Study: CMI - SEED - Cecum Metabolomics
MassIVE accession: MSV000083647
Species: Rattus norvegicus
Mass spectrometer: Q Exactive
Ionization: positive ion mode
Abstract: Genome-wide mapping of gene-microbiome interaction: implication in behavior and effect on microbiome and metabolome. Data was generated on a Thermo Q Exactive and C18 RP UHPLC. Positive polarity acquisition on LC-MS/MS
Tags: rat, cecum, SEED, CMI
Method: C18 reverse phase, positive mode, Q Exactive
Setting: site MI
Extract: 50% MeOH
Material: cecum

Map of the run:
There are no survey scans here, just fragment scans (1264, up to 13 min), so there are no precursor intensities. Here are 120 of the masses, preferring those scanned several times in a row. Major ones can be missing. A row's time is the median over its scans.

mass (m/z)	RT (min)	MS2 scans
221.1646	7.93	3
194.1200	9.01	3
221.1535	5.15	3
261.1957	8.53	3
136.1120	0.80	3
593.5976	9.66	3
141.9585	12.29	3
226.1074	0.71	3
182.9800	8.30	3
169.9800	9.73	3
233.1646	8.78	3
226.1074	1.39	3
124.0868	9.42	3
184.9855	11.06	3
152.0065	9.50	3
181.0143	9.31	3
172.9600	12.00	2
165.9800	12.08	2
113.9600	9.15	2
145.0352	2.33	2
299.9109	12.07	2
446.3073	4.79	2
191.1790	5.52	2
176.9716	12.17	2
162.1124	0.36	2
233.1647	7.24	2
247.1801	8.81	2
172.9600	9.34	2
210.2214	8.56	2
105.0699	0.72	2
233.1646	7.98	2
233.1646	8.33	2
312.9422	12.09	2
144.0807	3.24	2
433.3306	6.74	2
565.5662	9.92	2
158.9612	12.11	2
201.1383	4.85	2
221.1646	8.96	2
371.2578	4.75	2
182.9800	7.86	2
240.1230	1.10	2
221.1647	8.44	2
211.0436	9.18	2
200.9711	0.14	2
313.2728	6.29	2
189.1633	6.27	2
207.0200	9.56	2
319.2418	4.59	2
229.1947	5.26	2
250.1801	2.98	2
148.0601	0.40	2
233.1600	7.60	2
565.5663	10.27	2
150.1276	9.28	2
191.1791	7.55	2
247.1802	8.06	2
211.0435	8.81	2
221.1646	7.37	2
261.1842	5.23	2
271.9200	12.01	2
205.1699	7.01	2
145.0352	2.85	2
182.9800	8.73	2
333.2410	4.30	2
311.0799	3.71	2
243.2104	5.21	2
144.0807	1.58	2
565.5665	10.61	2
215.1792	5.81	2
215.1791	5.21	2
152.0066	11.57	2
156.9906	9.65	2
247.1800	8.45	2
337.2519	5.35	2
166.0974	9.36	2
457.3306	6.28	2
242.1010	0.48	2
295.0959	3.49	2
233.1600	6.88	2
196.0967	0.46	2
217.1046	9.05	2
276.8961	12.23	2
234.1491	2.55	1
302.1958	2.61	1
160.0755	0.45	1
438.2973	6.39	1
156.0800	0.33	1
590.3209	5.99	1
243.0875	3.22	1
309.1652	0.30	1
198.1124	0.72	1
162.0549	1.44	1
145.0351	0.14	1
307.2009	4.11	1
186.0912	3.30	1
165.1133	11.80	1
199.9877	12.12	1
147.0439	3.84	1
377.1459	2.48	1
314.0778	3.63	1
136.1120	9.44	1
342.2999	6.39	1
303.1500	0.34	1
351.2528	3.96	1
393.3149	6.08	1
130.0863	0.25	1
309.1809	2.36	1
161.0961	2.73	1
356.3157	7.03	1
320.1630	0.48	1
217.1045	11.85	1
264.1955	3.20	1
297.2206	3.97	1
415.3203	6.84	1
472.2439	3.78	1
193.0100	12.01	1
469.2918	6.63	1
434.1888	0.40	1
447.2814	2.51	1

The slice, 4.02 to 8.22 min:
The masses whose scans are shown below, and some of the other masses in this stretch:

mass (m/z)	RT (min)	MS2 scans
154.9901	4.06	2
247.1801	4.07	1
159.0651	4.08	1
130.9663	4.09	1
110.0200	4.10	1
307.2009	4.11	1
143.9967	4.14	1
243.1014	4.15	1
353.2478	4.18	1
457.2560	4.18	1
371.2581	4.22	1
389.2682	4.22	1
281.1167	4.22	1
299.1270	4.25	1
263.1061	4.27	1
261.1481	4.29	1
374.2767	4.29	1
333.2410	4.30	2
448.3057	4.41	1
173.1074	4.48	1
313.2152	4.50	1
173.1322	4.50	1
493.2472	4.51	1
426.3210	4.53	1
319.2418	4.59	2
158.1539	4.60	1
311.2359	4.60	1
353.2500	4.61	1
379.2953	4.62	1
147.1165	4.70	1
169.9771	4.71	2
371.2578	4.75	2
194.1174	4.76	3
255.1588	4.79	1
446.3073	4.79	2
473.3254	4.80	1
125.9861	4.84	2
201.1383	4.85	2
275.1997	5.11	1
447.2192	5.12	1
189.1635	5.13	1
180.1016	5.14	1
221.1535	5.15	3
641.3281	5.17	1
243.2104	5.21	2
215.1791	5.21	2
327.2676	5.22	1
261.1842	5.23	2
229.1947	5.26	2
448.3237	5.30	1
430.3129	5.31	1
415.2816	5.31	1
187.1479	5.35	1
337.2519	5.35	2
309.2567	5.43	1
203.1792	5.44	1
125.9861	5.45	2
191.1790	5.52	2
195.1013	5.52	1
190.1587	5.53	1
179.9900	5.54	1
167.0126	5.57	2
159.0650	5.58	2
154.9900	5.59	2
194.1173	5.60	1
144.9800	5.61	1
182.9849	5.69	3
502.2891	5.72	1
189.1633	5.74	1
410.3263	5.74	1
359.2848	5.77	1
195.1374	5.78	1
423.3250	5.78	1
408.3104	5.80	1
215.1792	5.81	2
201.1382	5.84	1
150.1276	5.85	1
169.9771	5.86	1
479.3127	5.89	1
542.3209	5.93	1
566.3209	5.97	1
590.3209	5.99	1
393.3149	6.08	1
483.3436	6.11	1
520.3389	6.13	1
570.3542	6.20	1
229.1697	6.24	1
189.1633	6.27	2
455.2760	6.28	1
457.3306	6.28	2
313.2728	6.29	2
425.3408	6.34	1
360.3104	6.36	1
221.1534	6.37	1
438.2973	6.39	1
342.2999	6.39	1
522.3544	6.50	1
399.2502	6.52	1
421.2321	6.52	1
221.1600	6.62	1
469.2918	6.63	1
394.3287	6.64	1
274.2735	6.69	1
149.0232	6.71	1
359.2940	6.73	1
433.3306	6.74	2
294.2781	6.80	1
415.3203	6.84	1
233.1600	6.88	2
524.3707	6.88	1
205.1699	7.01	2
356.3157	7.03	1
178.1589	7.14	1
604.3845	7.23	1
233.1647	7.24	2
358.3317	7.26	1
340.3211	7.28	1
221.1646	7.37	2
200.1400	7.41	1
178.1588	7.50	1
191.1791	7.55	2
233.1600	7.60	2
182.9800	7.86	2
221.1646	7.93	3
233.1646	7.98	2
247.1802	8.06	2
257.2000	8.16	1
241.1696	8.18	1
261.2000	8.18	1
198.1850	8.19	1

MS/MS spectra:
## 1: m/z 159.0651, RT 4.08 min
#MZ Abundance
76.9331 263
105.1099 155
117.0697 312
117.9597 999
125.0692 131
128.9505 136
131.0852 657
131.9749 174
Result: Best ion formula, uncertain: C7H11O4+. This scan alone may not settle the call.

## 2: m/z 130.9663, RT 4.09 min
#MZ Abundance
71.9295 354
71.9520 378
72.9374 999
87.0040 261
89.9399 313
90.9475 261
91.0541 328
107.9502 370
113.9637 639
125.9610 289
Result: Likely inorganic or metal-containing ion. Estimated probability 0.80.

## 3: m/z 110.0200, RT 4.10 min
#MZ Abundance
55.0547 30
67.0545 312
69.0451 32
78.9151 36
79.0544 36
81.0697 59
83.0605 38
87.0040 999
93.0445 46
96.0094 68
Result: Unassigned.

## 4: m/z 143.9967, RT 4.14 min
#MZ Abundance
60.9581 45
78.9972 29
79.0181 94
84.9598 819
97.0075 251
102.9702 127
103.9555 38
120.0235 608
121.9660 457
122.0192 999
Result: Likely inorganic or metal-containing ion. This scan alone may not settle the call. Estimated probability 0.78.

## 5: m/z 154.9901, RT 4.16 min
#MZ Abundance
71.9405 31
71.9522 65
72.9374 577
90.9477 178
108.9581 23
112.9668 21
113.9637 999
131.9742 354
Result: Likely inorganic or metal-containing ion. Estimated probability 0.80.

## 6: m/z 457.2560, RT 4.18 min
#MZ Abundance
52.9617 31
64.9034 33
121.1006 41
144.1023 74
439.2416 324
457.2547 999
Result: Composition C25H38NaO6+; not identified further. This scan alone may not settle the call.

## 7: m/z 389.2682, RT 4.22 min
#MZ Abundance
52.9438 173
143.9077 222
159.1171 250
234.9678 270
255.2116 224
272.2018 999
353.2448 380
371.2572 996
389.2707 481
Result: Best ion formula, uncertain: C24H37O4+.

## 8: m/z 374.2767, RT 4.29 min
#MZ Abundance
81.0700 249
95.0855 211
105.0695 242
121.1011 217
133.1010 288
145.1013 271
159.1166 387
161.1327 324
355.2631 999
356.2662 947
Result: Composition C24H37O3+; not identified further. What was isolated is the M+1 isotope of that ion. Estimated probability 0.97.

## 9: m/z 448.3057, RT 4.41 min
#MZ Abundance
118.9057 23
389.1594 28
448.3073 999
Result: Best ion formula, uncertain: C26H42NO5+. This scan alone may not settle the call.

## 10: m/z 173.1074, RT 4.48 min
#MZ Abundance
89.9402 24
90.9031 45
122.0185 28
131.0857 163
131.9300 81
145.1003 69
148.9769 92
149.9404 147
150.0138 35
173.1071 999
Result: Best ion formula, uncertain: C11H13N2+. This scan alone may not settle the call.

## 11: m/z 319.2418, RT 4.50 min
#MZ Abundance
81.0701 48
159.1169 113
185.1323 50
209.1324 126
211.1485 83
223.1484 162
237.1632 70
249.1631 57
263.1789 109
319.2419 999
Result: Best ion formula, uncertain: C24H31+. Estimated probability 0.77.
Assigned peaks: 319.2419 precursor; 263.1789 C20H23+; 249.1631 C19H21+; 237.1632 C18H21+; 223.1484 C17H19+; 211.1485 C16H19+; 209.1324 C16H17+; 185.1323 C14H17+; 159.1169 C12H15+; 81.0701 C6H9+

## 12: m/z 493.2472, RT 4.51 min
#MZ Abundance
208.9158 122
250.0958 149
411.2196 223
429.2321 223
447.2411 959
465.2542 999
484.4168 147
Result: Mass differences fit CH2O2 to 447.2411, CH2O2 + H2O to 429.2321. Formula candidates: C23H43O7P2+ 0.27; C28H39NaO4P+ 0.09.

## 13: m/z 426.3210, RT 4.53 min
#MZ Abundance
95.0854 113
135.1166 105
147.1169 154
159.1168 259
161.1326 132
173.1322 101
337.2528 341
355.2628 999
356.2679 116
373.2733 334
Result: [M+NH4]+ of C24H40O5, probably Muricholic acid, CC(CCC(=O)O)C1CCC2C3C(O)C(O)C4CC(O)CCC4(C)C3CCC12C. Estimated probability 0.73.
Assigned peaks: 373.2733 C24H37O3+; 355.2628 C24H35O2+; 337.2528 C24H33O+; 173.1322 C13H17+; 161.1326 C12H17+; 159.1168 C12H15+; 147.1169 C11H15+; 135.1166 C10H15+; 95.0854 C7H11+
Chance of each structure for C24H40O5 [M+NH4]+: Muricholic acid, CC(CCC(=O)O)C1CCC2C3C(O)C(O)C4CC(O)CCC4(C)C3CCC12C, p=0.73; CC(CCC(=O)O)C1CCC2C3C(O)CC4CC(O)CCC4(C)C3C(O)CC12C, p=0.05; not listed, p=0.22

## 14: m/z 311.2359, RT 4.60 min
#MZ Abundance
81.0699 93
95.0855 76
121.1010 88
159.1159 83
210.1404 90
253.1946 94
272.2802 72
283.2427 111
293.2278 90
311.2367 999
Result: Best ion formula, uncertain: C22H31O+. Estimated probability 0.74.
Assigned peaks: 311.2367 precursor; 283.2427 C21H31+; 253.1946 C19H25+; 210.1404 C16H18+•; 159.1159 C12H15+; 121.1010 C9H13+; 95.0855 C7H11+; 81.0699 C6H9+
Chance of each structure for C22H30O [M+H]+: CC(C=CC1=C(C)CCCC1(C)C)=CC=C1CCC(C=O)=C1C, p=0.05; C#CC1CCC2(C)C(=CC(C)C3C4CCC(=O)C4(C)CCC32)C1, p=0.04; C=C1C=C2CCC3C(CCC4(C)C(=CC)C(=O)CC34)C2(C)CC1, p=0.03; not listed, p=0.88

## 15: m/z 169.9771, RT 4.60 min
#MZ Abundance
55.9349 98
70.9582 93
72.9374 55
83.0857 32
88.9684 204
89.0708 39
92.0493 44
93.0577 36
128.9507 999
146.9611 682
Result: Likely inorganic or metal-containing ion. Estimated probability 0.80.

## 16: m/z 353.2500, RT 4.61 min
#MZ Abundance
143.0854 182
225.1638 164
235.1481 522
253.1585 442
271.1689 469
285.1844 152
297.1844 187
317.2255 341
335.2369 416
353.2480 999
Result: Best ion formula, uncertain: C24H33O2+. Estimated probability 0.80.
Assigned peaks: 353.2480 precursor; 335.2369 C24H31O+; 317.2255 C24H29+; 297.1844 C20H25O2+; 285.1844 C19H25O2+; 271.1689 C18H23O2+; 253.1585 C18H21O+; 235.1481 C18H19+; 225.1638 C17H21+; 143.0854 C11H11+

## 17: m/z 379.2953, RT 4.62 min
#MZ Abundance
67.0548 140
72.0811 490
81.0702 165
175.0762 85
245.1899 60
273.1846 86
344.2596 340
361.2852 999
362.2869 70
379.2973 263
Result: C22H39N2O3+; most likely C22H38N2O3 as [M+H]+. No structure assigned. Estimated probability 0.90.
Assigned peaks: 379.2973 precursor; 361.2852 C22H37N2O2+; 245.1899 C17H25O+; 81.0702 C6H9+; 72.0811 C4H10N+; 67.0548 C5H7+

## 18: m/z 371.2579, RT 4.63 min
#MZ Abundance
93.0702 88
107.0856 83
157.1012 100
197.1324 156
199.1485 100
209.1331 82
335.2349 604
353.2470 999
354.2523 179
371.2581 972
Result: C24H35O3+; most likely C24H38O5 as [M+H-2H2O]+. No structure assigned. Estimated probability 0.75.
Assigned peaks: 371.2581 precursor; 353.2470 C24H33O2+; 209.1331 C16H17+; 199.1485 C15H19+; 197.1324 C15H17+; 157.1012 C12H13+; 107.0856 C8H11+; 93.0702 C7H9+
Chance of each structure for C24H38O5 [M+H-2H2O]+: CC(CCC(=O)O)C1CCC2C3C(=CC(O)C12C)C1(C)CCC(O)CC1CC3O, p=0.12; CC(CCC(=O)O)C1CCC2C3C(=O)C(O)C4CC(O)CCC4(C)C3CCC12C, p=0.10; CC(CCC(=O)O)C1CCC2C3C(O)C=C4CC(O)CCC4(C)C3C(O)CC12C, p=0.03; not listed, p=0.75

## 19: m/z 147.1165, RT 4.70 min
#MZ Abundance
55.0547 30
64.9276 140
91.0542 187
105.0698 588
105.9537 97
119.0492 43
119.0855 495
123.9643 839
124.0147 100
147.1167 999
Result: Best ion formula, uncertain: C11H15+. Estimated probability 0.89.
Assigned peaks: 147.1167 precursor; 119.0855 C9H11+; 105.0698 C8H9+; 91.0542 C7H7+

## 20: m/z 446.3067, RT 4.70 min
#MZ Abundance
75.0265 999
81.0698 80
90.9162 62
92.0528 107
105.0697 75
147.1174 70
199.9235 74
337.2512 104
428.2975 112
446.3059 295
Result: Best ion formula, uncertain: C27H44NO2S+. Estimated probability 0.51.
Assigned peaks: 446.3059 precursor; 428.2975 C27H42NOS+; 337.2512 C24H33O+; 147.1174 C11H15+; 105.0697 C8H9+; 92.0528 C3H10NS+; 81.0698 C6H9+; 75.0265 C3H7S+
Chance of each structure for C27H45NO3S [M+H-H2O]+: CSCCNC(=O)CCC(C)C1CCC2C3C(=O)CC4CC(O)CCC4(C)C3CCC12C (in silico), p=0.14; not listed, p=0.86

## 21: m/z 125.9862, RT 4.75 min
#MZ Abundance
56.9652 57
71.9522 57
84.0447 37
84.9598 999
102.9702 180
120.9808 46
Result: Reads as calcium adduct ion (CaC3H4NO2+). Estimated probability 0.65.

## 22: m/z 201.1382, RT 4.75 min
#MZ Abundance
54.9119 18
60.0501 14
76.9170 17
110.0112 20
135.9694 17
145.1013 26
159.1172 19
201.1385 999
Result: C13H17N2+; most likely C13H16N2 as [M+H]+. No structure assigned.

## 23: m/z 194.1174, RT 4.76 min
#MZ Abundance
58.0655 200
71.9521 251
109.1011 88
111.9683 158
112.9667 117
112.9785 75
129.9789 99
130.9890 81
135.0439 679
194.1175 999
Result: C11H16NO2+; most likely C11H16NO2 as [M]+. No structure assigned. Estimated probability 0.79.
Assigned peaks: 194.1175 precursor; 135.0439 C8H7O2+; 109.1011 C8H13+; 58.0655 C3H8N+
Chance of each structure for C11H16NO2 [M]+: (4-carboxyphenyl)methyl-trimethylazanium, C[N+](C)(C)Cc1ccc(C(=O)O)cc1, p=0.48; (3-carboxyphenyl)methyl-trimethylazanium, C[N+](C)(C)Cc1cccc(C(=O)O)c1, p=0.03; not listed, p=0.49

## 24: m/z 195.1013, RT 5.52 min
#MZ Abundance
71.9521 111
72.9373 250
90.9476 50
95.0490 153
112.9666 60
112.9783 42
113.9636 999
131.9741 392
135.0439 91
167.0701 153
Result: C11H15O3+; most likely C11H14O3 as [M+H]+. No structure assigned. Much of the strong signal is not assigned to this ion.

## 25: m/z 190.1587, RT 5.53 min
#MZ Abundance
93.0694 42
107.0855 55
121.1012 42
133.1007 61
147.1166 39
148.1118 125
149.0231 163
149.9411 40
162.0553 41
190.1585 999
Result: Best ion formula, uncertain: C13H20N+. Estimated probability 0.74.
Assigned peaks: 190.1585 precursor; 148.1118 C10H14N+; 147.1166 C11H15+; 133.1007 C10H13+; 121.1012 C9H13+; 107.0855 C8H11+; 93.0694 C7H9+
Chance of each structure for C13H19N [M+H]+: 2-(3-isocyanopropyl)-6,6-dimethylbicyclo[3.1.1]hept-2-ene, [C-]#[N+]CCCC1=CCC2CC1C2(C)C, p=0.13; CC1(C)CCC=C2CC(C#N)CCC21, p=0.08; CC(C#N)CC1=CCC2CC1C2(C)C, p=0.05; not listed, p=0.74

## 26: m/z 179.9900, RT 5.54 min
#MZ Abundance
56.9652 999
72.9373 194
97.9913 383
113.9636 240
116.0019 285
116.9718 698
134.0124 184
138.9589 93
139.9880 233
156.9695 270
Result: Likely inorganic or metal-containing ion. Estimated probability 0.80.

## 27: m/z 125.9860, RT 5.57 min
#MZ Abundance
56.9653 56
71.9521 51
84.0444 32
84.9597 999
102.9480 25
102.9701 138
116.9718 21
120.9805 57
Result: Reads as calcium adduct ion (CaC3H4NO2+). Estimated probability 0.65.

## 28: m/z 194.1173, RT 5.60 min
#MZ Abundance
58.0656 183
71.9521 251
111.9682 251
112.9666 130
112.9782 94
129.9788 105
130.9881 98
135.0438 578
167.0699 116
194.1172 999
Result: C11H16NO2+; most likely C11H16NO2 as [M]+. No structure assigned.

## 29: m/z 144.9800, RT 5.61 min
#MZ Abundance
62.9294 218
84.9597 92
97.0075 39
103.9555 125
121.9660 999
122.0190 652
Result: Likely inorganic or metal-containing ion. Estimated probability 0.80.

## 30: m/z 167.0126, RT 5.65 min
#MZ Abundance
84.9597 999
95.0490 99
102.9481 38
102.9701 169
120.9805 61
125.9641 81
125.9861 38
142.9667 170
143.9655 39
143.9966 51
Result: Likely inorganic or metal-containing ion. Estimated probability 0.80.

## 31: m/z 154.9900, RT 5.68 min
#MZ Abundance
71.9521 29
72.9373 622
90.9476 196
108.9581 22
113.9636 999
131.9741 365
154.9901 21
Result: Likely inorganic or metal-containing ion. Estimated probability 0.80.

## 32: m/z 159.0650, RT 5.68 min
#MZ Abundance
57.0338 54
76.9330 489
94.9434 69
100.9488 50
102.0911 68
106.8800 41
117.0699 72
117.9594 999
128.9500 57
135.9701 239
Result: Likely inorganic or metal-containing ion. Estimated probability 0.80.

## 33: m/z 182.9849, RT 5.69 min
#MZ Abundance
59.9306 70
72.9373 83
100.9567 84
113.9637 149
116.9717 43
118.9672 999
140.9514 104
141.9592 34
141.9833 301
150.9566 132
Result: Likely inorganic or metal-containing ion. Estimated probability 0.80.

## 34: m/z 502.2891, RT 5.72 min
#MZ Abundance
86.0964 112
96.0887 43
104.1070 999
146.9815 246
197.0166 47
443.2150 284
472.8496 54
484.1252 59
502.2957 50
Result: C23H46NNaO7P+; most likely C23H46NO7P as [M+Na]+. No structure assigned. Estimated probability 0.97.
Assigned peaks: 502.2957 precursor; 443.2150 C20H37NaO7P+; 146.9815 C2H5NaO4P+; 104.1070 C5H14NO+; 86.0964 C5H12N+

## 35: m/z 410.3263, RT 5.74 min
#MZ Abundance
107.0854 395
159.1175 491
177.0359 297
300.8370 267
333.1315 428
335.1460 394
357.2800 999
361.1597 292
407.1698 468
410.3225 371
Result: Composition C24H44NO4+; not identified further.

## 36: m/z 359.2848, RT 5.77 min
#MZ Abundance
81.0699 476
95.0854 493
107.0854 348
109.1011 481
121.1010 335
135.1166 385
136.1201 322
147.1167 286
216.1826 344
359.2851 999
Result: Small ions: 147.1167 C11H15+, 135.1166 C10H15+, 121.1010 C9H13+, 109.1011 C8H13+, 107.0854 C8H11+, 95.0854 C7H11+, 81.0699 C6H9+.

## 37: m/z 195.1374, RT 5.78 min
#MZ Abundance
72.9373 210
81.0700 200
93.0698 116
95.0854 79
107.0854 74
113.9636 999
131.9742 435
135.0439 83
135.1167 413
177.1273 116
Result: C12H19O2+; most likely C12H18O2 as [M+H]+. No structure assigned. Much of the strong signal is not assigned to this ion.

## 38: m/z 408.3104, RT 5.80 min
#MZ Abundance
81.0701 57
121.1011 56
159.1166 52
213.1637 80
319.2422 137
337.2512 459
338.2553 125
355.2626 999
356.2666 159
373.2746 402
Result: C24H42NO4+; most likely C24H38O4 as [M+NH4]+. No structure assigned. Estimated probability 0.94.
Assigned peaks: 373.2746 C24H37O3+; 355.2626 C24H35O2+; 337.2512 C24H33O+; 319.2422 C24H31+; 213.1637 C16H21+; 159.1166 C12H15+; 121.1011 C9H13+; 81.0701 C6H9+
Chance of each structure for C24H38O4 [M+NH4]+: 12alpha-hydroxy-3-oxo-5beta-cholan-24-oate, CC(CCC(=O)O)C1CCC2C3CCC4CC(=O)CCC4(C)C3CC(O)C12C, p=0.28; 7alpha-hydroxy-3-oxo-5beta-cholan-24-oate, CC(CCC(=O)O)C1CCC2C3C(O)CC4CC(=O)CCC4(C)C3CCC12C, p=0.21; CC(CCC(=O)O)C1CCC2C3CC(=O)C4CC(O)CCC4(C)C3CCC12C, p=0.03; not listed, p=0.48

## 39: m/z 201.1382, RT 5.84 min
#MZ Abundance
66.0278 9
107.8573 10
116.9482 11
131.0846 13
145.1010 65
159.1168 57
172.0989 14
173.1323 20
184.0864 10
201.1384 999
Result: C13H17N2+; most likely C13H16N2 as [M+H]+. No structure assigned. Estimated probability 0.85.
Assigned peaks: 201.1384 precursor; 172.0989 C11H12N2+•; 159.1168 C12H15+; 145.1010 C11H13+; 131.0846 C10H11+

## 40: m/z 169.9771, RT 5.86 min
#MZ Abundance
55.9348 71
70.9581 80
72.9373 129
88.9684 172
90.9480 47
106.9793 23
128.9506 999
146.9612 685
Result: Likely inorganic or metal-containing ion. Estimated probability 0.80.

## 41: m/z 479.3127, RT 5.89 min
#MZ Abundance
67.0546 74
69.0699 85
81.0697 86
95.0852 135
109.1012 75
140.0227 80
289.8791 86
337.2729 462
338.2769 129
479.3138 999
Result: Small ions: 109.1012 C8H13+, 95.0852 C7H11+, 81.0697 C6H9+, 69.0699 C5H9+, 67.0546 C5H7+.

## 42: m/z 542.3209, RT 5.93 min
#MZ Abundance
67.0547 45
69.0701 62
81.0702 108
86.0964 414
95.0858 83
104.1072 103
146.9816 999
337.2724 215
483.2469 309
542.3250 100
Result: Likely the lipid LPC 18:2 (C26H50NO7P, [M+Na]+). Estimated probability 0.83.
Assigned peaks: 542.3250 precursor; 483.2469 C23H41NaO7P+; 337.2724 C21H37O3+; 146.9816 C2H5NaO4P+; 104.1072 C5H14NO+; 95.0858 C7H11+; 86.0964 C5H12N+; 81.0702 C6H9+; 69.0701 C5H9+; 67.0547 C5H7+

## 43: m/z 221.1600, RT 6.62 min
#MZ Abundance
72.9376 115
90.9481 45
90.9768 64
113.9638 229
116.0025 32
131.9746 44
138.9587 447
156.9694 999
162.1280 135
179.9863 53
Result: Likely inorganic or metal-containing ion. Estimated probability 0.80.

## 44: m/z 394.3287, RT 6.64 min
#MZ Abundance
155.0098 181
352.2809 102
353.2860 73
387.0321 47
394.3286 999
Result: Best ion formula, uncertain: C22H45NNaO3+.

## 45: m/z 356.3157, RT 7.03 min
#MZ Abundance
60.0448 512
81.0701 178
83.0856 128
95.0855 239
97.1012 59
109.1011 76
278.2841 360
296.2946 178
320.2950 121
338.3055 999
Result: Likely the lipid Cer 21:1;O2 (C21H41NO3, [M+H]+). Estimated probability 0.90.
Assigned peaks: 338.3055 C21H40NO2+; 320.2950 C21H38NO+; 296.2946 C19H38NO+; 278.2841 C19H36N+; 109.1011 C8H13+; 97.1012 C7H13+; 95.0855 C7H11+; 83.0856 C6H11+; 81.0701 C6H9+; 60.0448 C2H6NO+

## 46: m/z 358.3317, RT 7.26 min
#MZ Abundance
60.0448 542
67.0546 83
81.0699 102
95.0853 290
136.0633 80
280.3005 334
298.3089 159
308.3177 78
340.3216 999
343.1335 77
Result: Lipid Cer 21:0;O2 (C21H43NO3, [M+H]+); chains and positions are not fixed. Estimated probability 0.95.
Assigned peaks: 340.3216 C21H42NO2+; 280.3005 C19H38N+; 95.0853 C7H11+; 81.0699 C6H9+; 67.0546 C5H7+; 60.0448 C2H6NO+

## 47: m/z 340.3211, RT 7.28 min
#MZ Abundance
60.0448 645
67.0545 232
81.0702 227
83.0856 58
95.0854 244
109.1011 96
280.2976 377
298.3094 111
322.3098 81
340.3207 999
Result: Elutes with scan 46, and the two masses fit one molecule, C21H43NO3, as [M+H]+ there and [M+H-H2O]+ here. The ion is then C21H42NO2+.
Assigned peaks: 340.3207 precursor; 322.3098 C21H40NO+; 298.3094 C19H40NO+; 109.1011 C8H13+; 95.0854 C7H11+; 83.0856 C6H11+; 81.0702 C6H9+; 67.0545 C5H7+; 60.0448 C2H6NO+

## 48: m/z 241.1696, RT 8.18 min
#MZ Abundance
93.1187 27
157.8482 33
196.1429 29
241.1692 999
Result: Best ion formula, uncertain: C16H21N2+.

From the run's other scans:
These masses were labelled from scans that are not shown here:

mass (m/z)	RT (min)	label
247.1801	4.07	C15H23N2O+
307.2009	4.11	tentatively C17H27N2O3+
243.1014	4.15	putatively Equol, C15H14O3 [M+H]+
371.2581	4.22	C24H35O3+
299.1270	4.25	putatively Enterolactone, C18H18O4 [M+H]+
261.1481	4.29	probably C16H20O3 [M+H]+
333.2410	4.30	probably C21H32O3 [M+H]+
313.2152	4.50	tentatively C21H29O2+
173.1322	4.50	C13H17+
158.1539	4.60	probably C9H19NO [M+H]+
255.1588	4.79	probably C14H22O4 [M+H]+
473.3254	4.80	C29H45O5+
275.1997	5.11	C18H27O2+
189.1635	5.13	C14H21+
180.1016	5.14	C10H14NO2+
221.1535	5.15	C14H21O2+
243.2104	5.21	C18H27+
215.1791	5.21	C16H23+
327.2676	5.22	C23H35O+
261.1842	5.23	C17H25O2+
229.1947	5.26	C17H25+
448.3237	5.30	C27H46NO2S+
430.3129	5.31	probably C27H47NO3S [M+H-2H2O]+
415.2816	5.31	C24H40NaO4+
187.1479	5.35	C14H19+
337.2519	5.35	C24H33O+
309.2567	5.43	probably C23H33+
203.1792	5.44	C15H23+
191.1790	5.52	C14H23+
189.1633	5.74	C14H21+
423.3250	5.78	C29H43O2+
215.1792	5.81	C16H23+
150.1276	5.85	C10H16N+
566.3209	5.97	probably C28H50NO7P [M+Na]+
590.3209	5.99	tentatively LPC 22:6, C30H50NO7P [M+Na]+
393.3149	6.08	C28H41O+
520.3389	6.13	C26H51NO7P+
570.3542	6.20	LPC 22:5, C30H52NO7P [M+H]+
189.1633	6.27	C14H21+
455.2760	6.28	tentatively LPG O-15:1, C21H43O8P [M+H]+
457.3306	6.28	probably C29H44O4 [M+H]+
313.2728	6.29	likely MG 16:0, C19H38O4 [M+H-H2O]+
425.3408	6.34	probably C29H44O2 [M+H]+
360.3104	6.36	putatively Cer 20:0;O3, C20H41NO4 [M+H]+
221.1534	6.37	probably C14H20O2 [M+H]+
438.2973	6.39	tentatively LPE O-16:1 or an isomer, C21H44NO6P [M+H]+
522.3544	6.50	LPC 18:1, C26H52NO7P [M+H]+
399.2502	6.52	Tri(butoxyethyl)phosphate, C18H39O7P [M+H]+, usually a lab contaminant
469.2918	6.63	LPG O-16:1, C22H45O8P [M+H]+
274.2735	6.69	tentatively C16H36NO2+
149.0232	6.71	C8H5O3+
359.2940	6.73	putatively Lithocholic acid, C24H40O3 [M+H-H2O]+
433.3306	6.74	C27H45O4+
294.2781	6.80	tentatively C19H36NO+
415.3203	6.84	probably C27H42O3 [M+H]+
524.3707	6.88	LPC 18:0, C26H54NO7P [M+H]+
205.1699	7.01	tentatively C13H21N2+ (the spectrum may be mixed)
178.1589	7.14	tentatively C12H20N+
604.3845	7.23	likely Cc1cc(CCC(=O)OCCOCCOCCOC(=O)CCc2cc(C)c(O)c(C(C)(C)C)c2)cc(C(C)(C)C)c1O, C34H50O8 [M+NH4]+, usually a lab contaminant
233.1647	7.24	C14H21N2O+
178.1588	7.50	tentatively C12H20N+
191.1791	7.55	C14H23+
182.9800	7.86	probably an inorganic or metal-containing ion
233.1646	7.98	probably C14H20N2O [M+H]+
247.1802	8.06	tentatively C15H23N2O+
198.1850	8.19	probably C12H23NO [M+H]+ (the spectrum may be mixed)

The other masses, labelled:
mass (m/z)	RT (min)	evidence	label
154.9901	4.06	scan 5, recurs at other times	probably an inorganic or metal-containing ion (perhaps background, or a peak's tail)
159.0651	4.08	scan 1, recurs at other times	tentatively C7H11O4+ (perhaps background, or a peak's tail)
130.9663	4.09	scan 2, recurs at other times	probably an inorganic or metal-containing ion (perhaps background, or a peak's tail)
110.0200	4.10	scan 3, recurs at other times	no label (perhaps background, or a peak's tail)
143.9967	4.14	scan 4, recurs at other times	probably an inorganic or metal-containing ion (perhaps background, or a peak's tail)
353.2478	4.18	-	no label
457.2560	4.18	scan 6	probably C25H38NaO6+
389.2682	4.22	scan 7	tentatively C24H37O4+
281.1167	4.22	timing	probably [M+H-H2O]+ of the molecule that gives 299.1270 (putatively Enterolactone)
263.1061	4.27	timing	probably [M+H-2H2O]+ of the molecule that gives 299.1270 (putatively Enterolactone)
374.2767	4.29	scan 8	perhaps an isotope peak of C24H37O3+
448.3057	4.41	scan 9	tentatively C26H42NO5+
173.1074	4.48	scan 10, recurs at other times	tentatively C11H13N2+ (perhaps background, or a peak's tail)
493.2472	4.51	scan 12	no label
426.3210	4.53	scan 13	likely Muricholic acid, C24H40O5 [M+NH4]+
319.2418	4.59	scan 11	tentatively C24H31+
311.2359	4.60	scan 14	tentatively C22H31O+
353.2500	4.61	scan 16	tentatively C24H33O2+
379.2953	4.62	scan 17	probably C22H38N2O3 [M+H]+
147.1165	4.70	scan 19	tentatively C11H15+
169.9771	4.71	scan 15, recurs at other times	probably an inorganic or metal-containing ion (perhaps background, or a peak's tail)
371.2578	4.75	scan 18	probably C24H38O5 [M+H-2H2O]+
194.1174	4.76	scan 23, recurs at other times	probably C11H16NO2 [M]+ (perhaps background, or a peak's tail)
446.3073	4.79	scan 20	tentatively C27H44NO2S+
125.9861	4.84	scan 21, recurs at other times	probably a calcium adduct ion (perhaps background, or a peak's tail)
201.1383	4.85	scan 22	probably C13H16N2 [M+H]+
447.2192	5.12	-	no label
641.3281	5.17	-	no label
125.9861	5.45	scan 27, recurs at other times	probably a calcium adduct ion (perhaps background, or a peak's tail)
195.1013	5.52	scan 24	probably C11H14O3 [M+H]+ (the spectrum may be mixed)
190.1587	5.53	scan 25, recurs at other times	tentatively C13H20N+ (perhaps background, or a peak's tail)
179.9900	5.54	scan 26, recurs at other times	probably an inorganic or metal-containing ion (perhaps background, or a peak's tail)
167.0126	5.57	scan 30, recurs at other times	probably an inorganic or metal-containing ion (perhaps background, or a peak's tail)
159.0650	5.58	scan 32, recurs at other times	probably an inorganic or metal-containing ion (perhaps background, or a peak's tail)
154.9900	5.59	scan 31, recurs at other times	probably an inorganic or metal-containing ion (perhaps background, or a peak's tail)
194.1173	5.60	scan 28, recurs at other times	probably C11H16NO2 [M]+ (perhaps background, or a peak's tail)
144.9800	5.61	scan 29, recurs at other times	probably an inorganic or metal-containing ion (perhaps background, or a peak's tail)
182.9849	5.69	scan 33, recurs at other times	probably an inorganic or metal-containing ion (perhaps background, or a peak's tail)
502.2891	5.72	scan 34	probably C23H46NO7P [M+Na]+
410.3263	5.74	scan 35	probably C24H44NO4+
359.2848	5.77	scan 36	no label
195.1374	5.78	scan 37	probably C12H18O2 [M+H]+ (the spectrum may be mixed)
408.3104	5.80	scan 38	probably C24H38O4 [M+NH4]+
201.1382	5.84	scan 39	probably C13H16N2 [M+H]+
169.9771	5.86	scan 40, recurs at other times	probably an inorganic or metal-containing ion (perhaps background, or a peak's tail)
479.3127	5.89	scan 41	no label
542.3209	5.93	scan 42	likely LPC 18:2, C26H50NO7P [M+Na]+
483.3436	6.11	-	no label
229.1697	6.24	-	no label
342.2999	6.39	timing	probably [M+H-H2O]+ of the molecule that gives 360.3104 (putatively Cer 20:0;O3)
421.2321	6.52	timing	probably [M+Na]+ of the molecule that gives 399.2502 (Tri(butoxyethyl)phosphate), usually a lab contaminant
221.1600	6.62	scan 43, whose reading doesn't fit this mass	no label
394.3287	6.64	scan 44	tentatively C22H45NNaO3+
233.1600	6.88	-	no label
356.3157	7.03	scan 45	likely Cer 21:1;O2, C21H41NO3 [M+H]+
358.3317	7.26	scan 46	Cer 21:0;O2, C21H43NO3 [M+H]+
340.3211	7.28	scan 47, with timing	probably [M+H-H2O]+ of the molecule that gives 358.3317 (Cer 21:0;O2)
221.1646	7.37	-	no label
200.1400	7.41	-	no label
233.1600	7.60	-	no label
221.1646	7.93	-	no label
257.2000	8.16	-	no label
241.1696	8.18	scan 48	tentatively C16H21N2+
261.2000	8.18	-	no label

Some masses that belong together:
- At 4.25 min, 3 masses probably come from one molecule, putatively Enterolactone (C18H18O4): 299.1270 [M+H]+, 281.1167 [M+H-H2O]+ and 263.1061 [M+H-2H2O]+.
- At 6.36 min, 2 masses probably come from one molecule, putatively Cer 20:0;O3 (C20H41NO4): 360.3104 [M+H]+ and 342.2999 [M+H-H2O]+.
- At 6.52 min, 2 masses probably come from one molecule, Tri(butoxyethyl)phosphate (C18H39O7P), usually a lab contaminant: 399.2502 [M+H]+ and 421.2321 [M+Na]+.
- At 7.26 min, 2 masses probably come from one molecule, Cer 21:0;O2 (C21H43NO3): 358.3317 [M+H]+ and 340.3211 [M+H-H2O]+.